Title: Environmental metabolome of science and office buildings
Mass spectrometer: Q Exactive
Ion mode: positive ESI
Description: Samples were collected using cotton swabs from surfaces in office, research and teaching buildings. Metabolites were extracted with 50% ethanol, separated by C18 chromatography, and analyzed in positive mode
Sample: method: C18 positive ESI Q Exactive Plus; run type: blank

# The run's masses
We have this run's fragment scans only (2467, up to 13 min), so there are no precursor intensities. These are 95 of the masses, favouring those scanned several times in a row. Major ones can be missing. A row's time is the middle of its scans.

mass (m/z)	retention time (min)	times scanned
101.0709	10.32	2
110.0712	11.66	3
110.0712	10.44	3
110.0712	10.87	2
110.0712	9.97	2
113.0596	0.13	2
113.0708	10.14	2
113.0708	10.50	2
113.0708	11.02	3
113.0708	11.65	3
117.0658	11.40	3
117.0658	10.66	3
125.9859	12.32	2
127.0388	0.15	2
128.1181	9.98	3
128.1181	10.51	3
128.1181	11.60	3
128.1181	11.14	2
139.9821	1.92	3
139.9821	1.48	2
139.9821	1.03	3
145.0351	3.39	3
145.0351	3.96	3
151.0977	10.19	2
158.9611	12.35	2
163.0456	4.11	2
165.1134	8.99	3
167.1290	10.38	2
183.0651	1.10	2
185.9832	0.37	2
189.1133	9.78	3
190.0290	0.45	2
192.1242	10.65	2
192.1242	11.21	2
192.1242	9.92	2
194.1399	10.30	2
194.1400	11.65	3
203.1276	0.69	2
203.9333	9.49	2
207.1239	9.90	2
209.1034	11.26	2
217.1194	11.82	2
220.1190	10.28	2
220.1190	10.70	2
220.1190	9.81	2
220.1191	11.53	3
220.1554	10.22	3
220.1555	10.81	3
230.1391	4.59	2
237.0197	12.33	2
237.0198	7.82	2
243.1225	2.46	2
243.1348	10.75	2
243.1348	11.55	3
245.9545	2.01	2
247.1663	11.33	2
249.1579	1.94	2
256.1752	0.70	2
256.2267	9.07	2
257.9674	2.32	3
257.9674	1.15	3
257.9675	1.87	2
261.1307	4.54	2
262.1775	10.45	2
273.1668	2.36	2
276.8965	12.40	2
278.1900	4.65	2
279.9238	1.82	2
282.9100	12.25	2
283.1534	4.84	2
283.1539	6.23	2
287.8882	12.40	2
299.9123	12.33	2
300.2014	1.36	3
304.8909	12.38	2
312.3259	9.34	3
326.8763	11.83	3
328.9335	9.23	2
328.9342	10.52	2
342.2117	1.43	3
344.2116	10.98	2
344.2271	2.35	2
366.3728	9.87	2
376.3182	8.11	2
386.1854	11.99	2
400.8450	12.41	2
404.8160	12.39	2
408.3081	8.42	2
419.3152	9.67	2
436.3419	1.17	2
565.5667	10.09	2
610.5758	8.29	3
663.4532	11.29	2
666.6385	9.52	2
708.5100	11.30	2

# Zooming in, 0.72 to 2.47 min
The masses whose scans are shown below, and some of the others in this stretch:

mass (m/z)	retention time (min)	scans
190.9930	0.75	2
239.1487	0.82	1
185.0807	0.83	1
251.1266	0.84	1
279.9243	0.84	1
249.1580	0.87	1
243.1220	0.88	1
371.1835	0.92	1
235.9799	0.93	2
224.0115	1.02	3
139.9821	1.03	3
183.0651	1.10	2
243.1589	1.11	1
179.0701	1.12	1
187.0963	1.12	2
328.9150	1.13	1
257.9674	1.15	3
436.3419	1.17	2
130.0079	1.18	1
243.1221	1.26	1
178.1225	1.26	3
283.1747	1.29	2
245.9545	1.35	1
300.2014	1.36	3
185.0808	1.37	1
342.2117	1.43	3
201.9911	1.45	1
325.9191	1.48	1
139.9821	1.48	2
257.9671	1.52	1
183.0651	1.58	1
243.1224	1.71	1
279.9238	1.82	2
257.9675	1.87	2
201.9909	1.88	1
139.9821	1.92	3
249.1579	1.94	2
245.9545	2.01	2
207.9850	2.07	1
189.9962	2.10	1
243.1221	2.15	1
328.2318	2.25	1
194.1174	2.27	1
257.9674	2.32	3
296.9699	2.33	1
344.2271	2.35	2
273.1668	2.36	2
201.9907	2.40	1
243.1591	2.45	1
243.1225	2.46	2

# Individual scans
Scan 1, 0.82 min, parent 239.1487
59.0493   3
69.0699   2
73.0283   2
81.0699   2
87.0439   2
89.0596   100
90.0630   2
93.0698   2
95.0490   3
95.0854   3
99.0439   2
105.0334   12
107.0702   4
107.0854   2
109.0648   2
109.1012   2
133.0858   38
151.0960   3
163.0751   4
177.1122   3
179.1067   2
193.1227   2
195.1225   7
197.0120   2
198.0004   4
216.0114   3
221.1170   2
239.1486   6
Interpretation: Ion formula C10H23O6+; adduct and structure open. Likely class: Organooxygen compounds. Possibly formed in the source.
Peak formulas, by exact mass:
239.1486 C10H23O6+ precursor
195.1225 C8H19O5+
133.0858 C6H13O3+
107.0702 C4H11O3+
105.0334 C7H5O+
89.0596 C4H9O2+

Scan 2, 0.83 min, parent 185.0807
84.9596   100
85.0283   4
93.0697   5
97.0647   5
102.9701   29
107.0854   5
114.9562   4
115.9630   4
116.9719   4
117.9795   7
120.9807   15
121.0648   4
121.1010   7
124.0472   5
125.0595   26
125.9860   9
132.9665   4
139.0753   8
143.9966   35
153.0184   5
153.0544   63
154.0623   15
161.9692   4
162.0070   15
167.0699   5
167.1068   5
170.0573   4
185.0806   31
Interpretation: Ion C9H13O4+, likely [M+H]+ of C9H12O4; structure open. Much of the strong signal is not assigned to this ion.

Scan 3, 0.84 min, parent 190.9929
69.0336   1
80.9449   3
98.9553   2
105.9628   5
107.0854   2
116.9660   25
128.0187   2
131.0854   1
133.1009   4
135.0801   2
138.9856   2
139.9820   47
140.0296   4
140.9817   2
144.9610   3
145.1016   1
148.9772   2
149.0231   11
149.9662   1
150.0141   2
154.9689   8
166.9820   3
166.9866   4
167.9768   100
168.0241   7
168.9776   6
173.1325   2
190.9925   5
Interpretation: Reads as inorganic or metal-containing ion.

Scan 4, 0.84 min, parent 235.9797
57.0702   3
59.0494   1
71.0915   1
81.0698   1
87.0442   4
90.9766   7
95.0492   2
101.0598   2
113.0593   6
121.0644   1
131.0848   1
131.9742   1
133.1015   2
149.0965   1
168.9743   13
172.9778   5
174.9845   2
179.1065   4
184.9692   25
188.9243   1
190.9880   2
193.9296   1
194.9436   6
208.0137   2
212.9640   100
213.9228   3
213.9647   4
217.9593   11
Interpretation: Reads as inorganic or metal-containing ion.

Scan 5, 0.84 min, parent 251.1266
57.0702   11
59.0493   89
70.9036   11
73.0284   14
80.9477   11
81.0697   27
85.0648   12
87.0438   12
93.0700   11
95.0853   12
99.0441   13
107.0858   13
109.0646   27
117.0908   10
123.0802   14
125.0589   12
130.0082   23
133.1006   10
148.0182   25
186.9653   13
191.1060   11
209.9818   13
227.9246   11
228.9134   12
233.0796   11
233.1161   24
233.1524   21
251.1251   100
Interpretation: Tentative formulas, best first: C14H19O4+ 0.43. Losses from the precursor: H2O to 233.1161, C2H4O2 to 191.1060. Fragments with one fitting formula: 133.1006 C10H13+, 123.0802 C8H11O+, 117.0908 C6H13O2+, 109.0646 C7H9O+, 107.0858 C8H11+, 99.0441 C5H7O2+, 95.0853 C7H11+, 93.0700 C7H9+, 87.0438 C4H7O2+, 85.0648 C5H9O+, 81.0697 C6H9+, 73.0284 C3H5O2+, 59.0493 C3H7O+, 57.0702 C4H9+.

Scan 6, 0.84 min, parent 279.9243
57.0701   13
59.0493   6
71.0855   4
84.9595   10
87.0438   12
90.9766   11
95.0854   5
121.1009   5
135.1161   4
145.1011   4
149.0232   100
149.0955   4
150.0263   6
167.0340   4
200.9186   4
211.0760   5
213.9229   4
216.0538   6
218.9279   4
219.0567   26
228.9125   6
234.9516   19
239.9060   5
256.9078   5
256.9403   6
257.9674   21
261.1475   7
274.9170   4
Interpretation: Reads as inorganic or metal-containing ion. This scan alone may not settle the call.

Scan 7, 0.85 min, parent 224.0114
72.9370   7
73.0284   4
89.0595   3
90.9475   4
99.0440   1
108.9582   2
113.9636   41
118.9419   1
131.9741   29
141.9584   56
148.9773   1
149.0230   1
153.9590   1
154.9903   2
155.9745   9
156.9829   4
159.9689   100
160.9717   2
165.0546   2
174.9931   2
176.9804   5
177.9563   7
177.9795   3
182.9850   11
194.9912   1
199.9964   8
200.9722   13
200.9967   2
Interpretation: Reads as inorganic or metal-containing ion.

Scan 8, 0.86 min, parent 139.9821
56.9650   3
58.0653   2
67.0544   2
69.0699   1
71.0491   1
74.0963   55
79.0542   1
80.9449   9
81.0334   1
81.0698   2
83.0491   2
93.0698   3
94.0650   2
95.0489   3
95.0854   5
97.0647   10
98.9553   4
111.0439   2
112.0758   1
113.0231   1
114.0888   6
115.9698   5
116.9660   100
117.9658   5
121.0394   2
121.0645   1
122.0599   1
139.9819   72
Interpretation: Reads as inorganic or metal-containing ion. This scan alone may not settle the call.

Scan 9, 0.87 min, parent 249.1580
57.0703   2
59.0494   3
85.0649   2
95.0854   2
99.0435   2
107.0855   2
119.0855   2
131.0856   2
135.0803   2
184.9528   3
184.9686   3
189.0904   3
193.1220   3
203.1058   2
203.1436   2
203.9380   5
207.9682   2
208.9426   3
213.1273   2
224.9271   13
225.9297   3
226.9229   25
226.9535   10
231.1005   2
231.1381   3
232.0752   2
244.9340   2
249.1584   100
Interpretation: Tentative composition C12H22N2NaO2+. Another ion of the same compound would help confirm this.

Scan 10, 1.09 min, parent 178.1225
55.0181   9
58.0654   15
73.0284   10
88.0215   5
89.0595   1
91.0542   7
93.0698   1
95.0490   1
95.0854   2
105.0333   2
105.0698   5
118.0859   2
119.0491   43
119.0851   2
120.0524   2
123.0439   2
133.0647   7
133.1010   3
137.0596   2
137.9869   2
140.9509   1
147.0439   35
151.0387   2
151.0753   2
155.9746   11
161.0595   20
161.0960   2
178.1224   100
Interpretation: Ion formula C11H16NO+; adduct and structure open.
Candidates for C11H16NO [M]+, with the chance of each:
trimethyl(phenacyl)azanium, C[N+](C)(C)CC(=O)c1ccccc1 (19%)
(2-formylphenyl)methyl-trimethylazanium, C[N+](C)(C)Cc1ccccc1C=O (6%)
none of these (75%)
Peak formulas, by exact mass:
178.1224 C11H16NO+ precursor
133.1010 C10H13+
133.0647 C9H9O+
119.0851 C9H11+
119.0491 C8H7O+
105.0698 C8H9+
105.0333 C7H5O+
91.0542 C7H7+
58.0654 C3H8N+
55.0181 C3H3O+

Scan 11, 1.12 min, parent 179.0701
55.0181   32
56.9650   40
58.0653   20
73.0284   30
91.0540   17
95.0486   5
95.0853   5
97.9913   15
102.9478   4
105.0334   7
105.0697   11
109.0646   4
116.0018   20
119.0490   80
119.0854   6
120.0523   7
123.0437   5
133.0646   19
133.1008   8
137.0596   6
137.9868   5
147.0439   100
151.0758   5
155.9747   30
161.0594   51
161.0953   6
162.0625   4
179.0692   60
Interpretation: Ion C10H11O3+, likely [M+H]+ of C10H10O3; structure open.
Candidates for C10H10O3 [M+H]+, with the chance of each:
Coniferyl aldehyde, COc1cc(C=CC=O)ccc1O (22%)
3-(3-hydroxy-4-methoxyphenyl)prop-2-enal, COc1ccc(C=CC=O)cc1O (6%)
Methyl 4-hydroxycinnamate, COC(=O)C=Cc1ccc(O)cc1 (3%)
none of these (69%)
Peak formulas, by exact mass:
179.0692 C10H11O3+ precursor
161.0594 C10H9O2+
151.0758 C9H11O2+
147.0439 C9H7O2+
137.0596 C8H9O2+
133.0646 C9H9O+
123.0437 C7H7O2+
119.0490 C8H7O+
109.0646 C7H9O+
105.0697 C8H9+
105.0334 C7H5O+
95.0853 C7H11+
95.0486 C6H7O+
91.0540 C7H7+
73.0284 C3H5O2+
55.0181 C3H3O+

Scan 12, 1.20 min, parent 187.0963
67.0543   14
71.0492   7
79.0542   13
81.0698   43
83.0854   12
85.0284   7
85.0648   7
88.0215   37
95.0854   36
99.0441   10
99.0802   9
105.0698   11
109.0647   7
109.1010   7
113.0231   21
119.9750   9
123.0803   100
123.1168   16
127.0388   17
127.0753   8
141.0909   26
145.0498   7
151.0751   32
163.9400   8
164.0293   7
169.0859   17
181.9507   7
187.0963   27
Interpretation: Ion C9H15O4+, likely [M+H]+ of C9H14O4; structure open.
Peak formulas, by exact mass:
187.0963 C9H15O4+ precursor
169.0859 C9H13O3+
151.0751 C9H11O2+
145.0498 C6H9O4+
141.0909 C8H13O2+
127.0753 C7H11O2+
127.0388 C6H7O3+
123.0803 C8H11O+
113.0231 C5H5O3+
109.1010 C8H13+
109.0647 C7H9O+
105.0698 C8H9+
99.0802 C6H11O+
99.0441 C5H7O2+
95.0854 C7H11+
85.0648 C5H9O+
85.0284 C4H5O2+
83.0854 C6H11+
81.0698 C6H9+
79.0542 C6H7+
71.0492 C4H7O+
67.0543 C5H7+

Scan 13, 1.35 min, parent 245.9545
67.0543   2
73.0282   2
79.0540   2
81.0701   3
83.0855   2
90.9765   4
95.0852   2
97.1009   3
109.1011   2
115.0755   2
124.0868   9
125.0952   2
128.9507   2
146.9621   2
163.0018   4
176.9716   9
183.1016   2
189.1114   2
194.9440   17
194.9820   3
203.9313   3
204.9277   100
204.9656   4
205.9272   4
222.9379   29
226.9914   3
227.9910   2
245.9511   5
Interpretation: Reads as inorganic or metal-containing ion.

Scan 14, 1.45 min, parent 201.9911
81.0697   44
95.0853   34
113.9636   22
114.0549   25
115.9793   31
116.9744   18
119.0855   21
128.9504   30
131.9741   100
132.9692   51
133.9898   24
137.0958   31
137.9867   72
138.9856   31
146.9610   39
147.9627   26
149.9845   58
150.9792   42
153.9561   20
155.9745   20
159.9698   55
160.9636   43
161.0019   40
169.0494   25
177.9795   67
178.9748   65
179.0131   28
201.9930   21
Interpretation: Reads as inorganic or metal-containing ion.

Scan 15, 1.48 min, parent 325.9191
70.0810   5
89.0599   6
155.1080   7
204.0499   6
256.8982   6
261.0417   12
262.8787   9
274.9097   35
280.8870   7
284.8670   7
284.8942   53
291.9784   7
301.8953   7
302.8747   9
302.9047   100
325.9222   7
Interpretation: Reads as inorganic or metal-containing ion.

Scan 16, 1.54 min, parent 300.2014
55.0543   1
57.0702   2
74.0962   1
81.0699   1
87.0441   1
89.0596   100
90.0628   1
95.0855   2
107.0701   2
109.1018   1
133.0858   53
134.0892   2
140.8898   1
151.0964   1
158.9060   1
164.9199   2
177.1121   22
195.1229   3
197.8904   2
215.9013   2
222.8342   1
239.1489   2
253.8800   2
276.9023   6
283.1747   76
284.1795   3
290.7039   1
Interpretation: Hexaethylene glycol, OCCOCCOCCOCCOCCOCCO; C12H26O7, [M+NH4]+. No standard was run.
Candidates for C12H26O7 [M+NH4]+, with the chance of each:
Hexaethylene glycol, OCCOCCOCCOCCOCCOCCO (93%)
none of these (7%)
Peak formulas, by exact mass:
283.1747 C12H27O7+
133.0858 C6H13O3+ from *CCOCCOCCO
89.0596 C4H9O2+ from *CCOCCO

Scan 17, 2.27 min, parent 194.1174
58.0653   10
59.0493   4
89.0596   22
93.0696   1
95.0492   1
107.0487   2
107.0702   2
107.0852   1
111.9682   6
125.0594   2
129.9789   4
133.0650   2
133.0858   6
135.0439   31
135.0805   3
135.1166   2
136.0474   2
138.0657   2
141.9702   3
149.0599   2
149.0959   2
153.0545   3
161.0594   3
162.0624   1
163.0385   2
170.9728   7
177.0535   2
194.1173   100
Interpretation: Ion formula C11H16NO2+; adduct and structure open.
Candidates for C11H16NO2 [M]+, with the chance of each:
(4-carboxyphenyl)methyl-trimethylazanium, C[N+](C)(C)Cc1ccc(C(=O)O)cc1 (15%)
none of these (85%)
Peak formulas, by exact mass:
194.1173 C11H16NO2+ precursor
149.0959 C10H13O+
149.0599 C9H9O2+
135.1166 C10H15+
135.0805 C9H11O+
135.0439 C8H7O2+
133.0650 C9H9O+
125.0594 C7H9O2+
107.0852 C8H11+
107.0487 C7H7O+
95.0492 C6H7O+
93.0696 C7H9+
59.0493 C3H7O+
58.0653 C3H8N+

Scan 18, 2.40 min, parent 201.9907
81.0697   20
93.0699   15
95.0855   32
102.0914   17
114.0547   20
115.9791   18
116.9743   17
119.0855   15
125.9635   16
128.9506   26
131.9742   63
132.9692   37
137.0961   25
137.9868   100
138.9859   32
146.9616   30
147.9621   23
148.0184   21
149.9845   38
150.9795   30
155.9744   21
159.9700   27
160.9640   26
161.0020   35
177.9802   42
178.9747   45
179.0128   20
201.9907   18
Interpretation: Reads as inorganic or metal-containing ion.

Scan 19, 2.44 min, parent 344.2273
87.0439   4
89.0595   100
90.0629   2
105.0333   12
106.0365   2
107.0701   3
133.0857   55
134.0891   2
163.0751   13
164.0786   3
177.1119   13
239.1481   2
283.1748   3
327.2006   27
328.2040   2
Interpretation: heptaethylene glycol, OCCOCCOCCOCCOCCOCCOCCO; C14H30O8, [M+NH4]+. No standard was run.
Candidates for C14H30O8 [M+NH4]+, with the chance of each:
heptaethylene glycol, OCCOCCOCCOCCOCCOCCOCCO (95%)
none of these (5%)
Peak formulas, by exact mass:
327.2006 C14H31O8+
177.1119 C8H17O4+ from *CCOCCOCCOCCO
163.0751 C10H11O2+
133.0857 C6H13O3+ from *CCOCCOCCO
105.0333 C7H5O+
89.0595 C4H9O2+ from *CCOCCO

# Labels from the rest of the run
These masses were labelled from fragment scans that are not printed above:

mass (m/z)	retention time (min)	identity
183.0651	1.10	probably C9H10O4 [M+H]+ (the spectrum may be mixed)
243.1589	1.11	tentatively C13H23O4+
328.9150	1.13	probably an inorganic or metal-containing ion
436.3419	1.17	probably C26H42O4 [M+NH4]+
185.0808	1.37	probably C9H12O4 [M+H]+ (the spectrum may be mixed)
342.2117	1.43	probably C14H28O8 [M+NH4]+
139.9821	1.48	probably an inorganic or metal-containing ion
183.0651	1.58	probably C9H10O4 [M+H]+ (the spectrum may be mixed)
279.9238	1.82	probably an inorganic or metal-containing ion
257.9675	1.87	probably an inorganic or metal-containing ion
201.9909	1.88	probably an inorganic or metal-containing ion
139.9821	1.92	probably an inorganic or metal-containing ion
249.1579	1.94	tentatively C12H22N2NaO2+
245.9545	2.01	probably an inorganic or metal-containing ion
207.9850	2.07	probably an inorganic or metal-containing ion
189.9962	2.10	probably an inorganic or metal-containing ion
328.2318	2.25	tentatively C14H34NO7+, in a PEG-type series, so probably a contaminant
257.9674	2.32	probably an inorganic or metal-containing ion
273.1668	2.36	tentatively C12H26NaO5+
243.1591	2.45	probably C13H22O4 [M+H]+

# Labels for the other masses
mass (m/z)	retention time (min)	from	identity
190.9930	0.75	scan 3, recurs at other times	probably an inorganic or metal-containing ion (perhaps background, or a peak's tail)
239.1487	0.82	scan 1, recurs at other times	C10H23O6+ (perhaps background, or a peak's tail)
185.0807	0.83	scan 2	probably C9H12O4 [M+H]+ (the spectrum may be mixed)
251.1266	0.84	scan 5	unknown
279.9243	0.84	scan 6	probably an inorganic or metal-containing ion
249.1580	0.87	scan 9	tentatively C12H22N2NaO2+
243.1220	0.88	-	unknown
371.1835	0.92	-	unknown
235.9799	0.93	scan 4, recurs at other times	probably an inorganic or metal-containing ion (perhaps background, or a peak's tail)
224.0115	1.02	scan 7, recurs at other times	probably an inorganic or metal-containing ion (perhaps background, or a peak's tail)
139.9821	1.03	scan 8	probably an inorganic or metal-containing ion
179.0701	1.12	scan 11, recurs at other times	probably C10H10O3 [M+H]+ (perhaps background, or a peak's tail)
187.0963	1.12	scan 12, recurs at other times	probably C9H14O4 [M+H]+ (perhaps background, or a peak's tail)
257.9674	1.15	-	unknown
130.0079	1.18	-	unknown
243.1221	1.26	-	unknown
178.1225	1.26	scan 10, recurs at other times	C11H16NO+ (perhaps background, or a peak's tail)
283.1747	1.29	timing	probably [M+H]+ of the molecule that gives 300.2014 (Hexaethylene glycol), usually a lab contaminant
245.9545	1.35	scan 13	probably an inorganic or metal-containing ion
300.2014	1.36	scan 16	Hexaethylene glycol, C12H26O7 [M+NH4]+, usually a lab contaminant
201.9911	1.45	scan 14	probably an inorganic or metal-containing ion
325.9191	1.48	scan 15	probably an inorganic or metal-containing ion
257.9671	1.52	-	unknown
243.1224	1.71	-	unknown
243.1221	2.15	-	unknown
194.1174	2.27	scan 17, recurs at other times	C11H16NO2+ (perhaps background, or a peak's tail)
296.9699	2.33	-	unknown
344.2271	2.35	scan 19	heptaethylene glycol, C14H30O8 [M+NH4]+, usually a lab contaminant
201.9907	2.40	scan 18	probably an inorganic or metal-containing ion
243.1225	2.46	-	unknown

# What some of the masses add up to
- At 1.36 min, 2 masses probably come from one molecule, Hexaethylene glycol (C12H26O7), usually a lab contaminant: 300.2014 [M+NH4]+ and 283.1747 [M+H]+.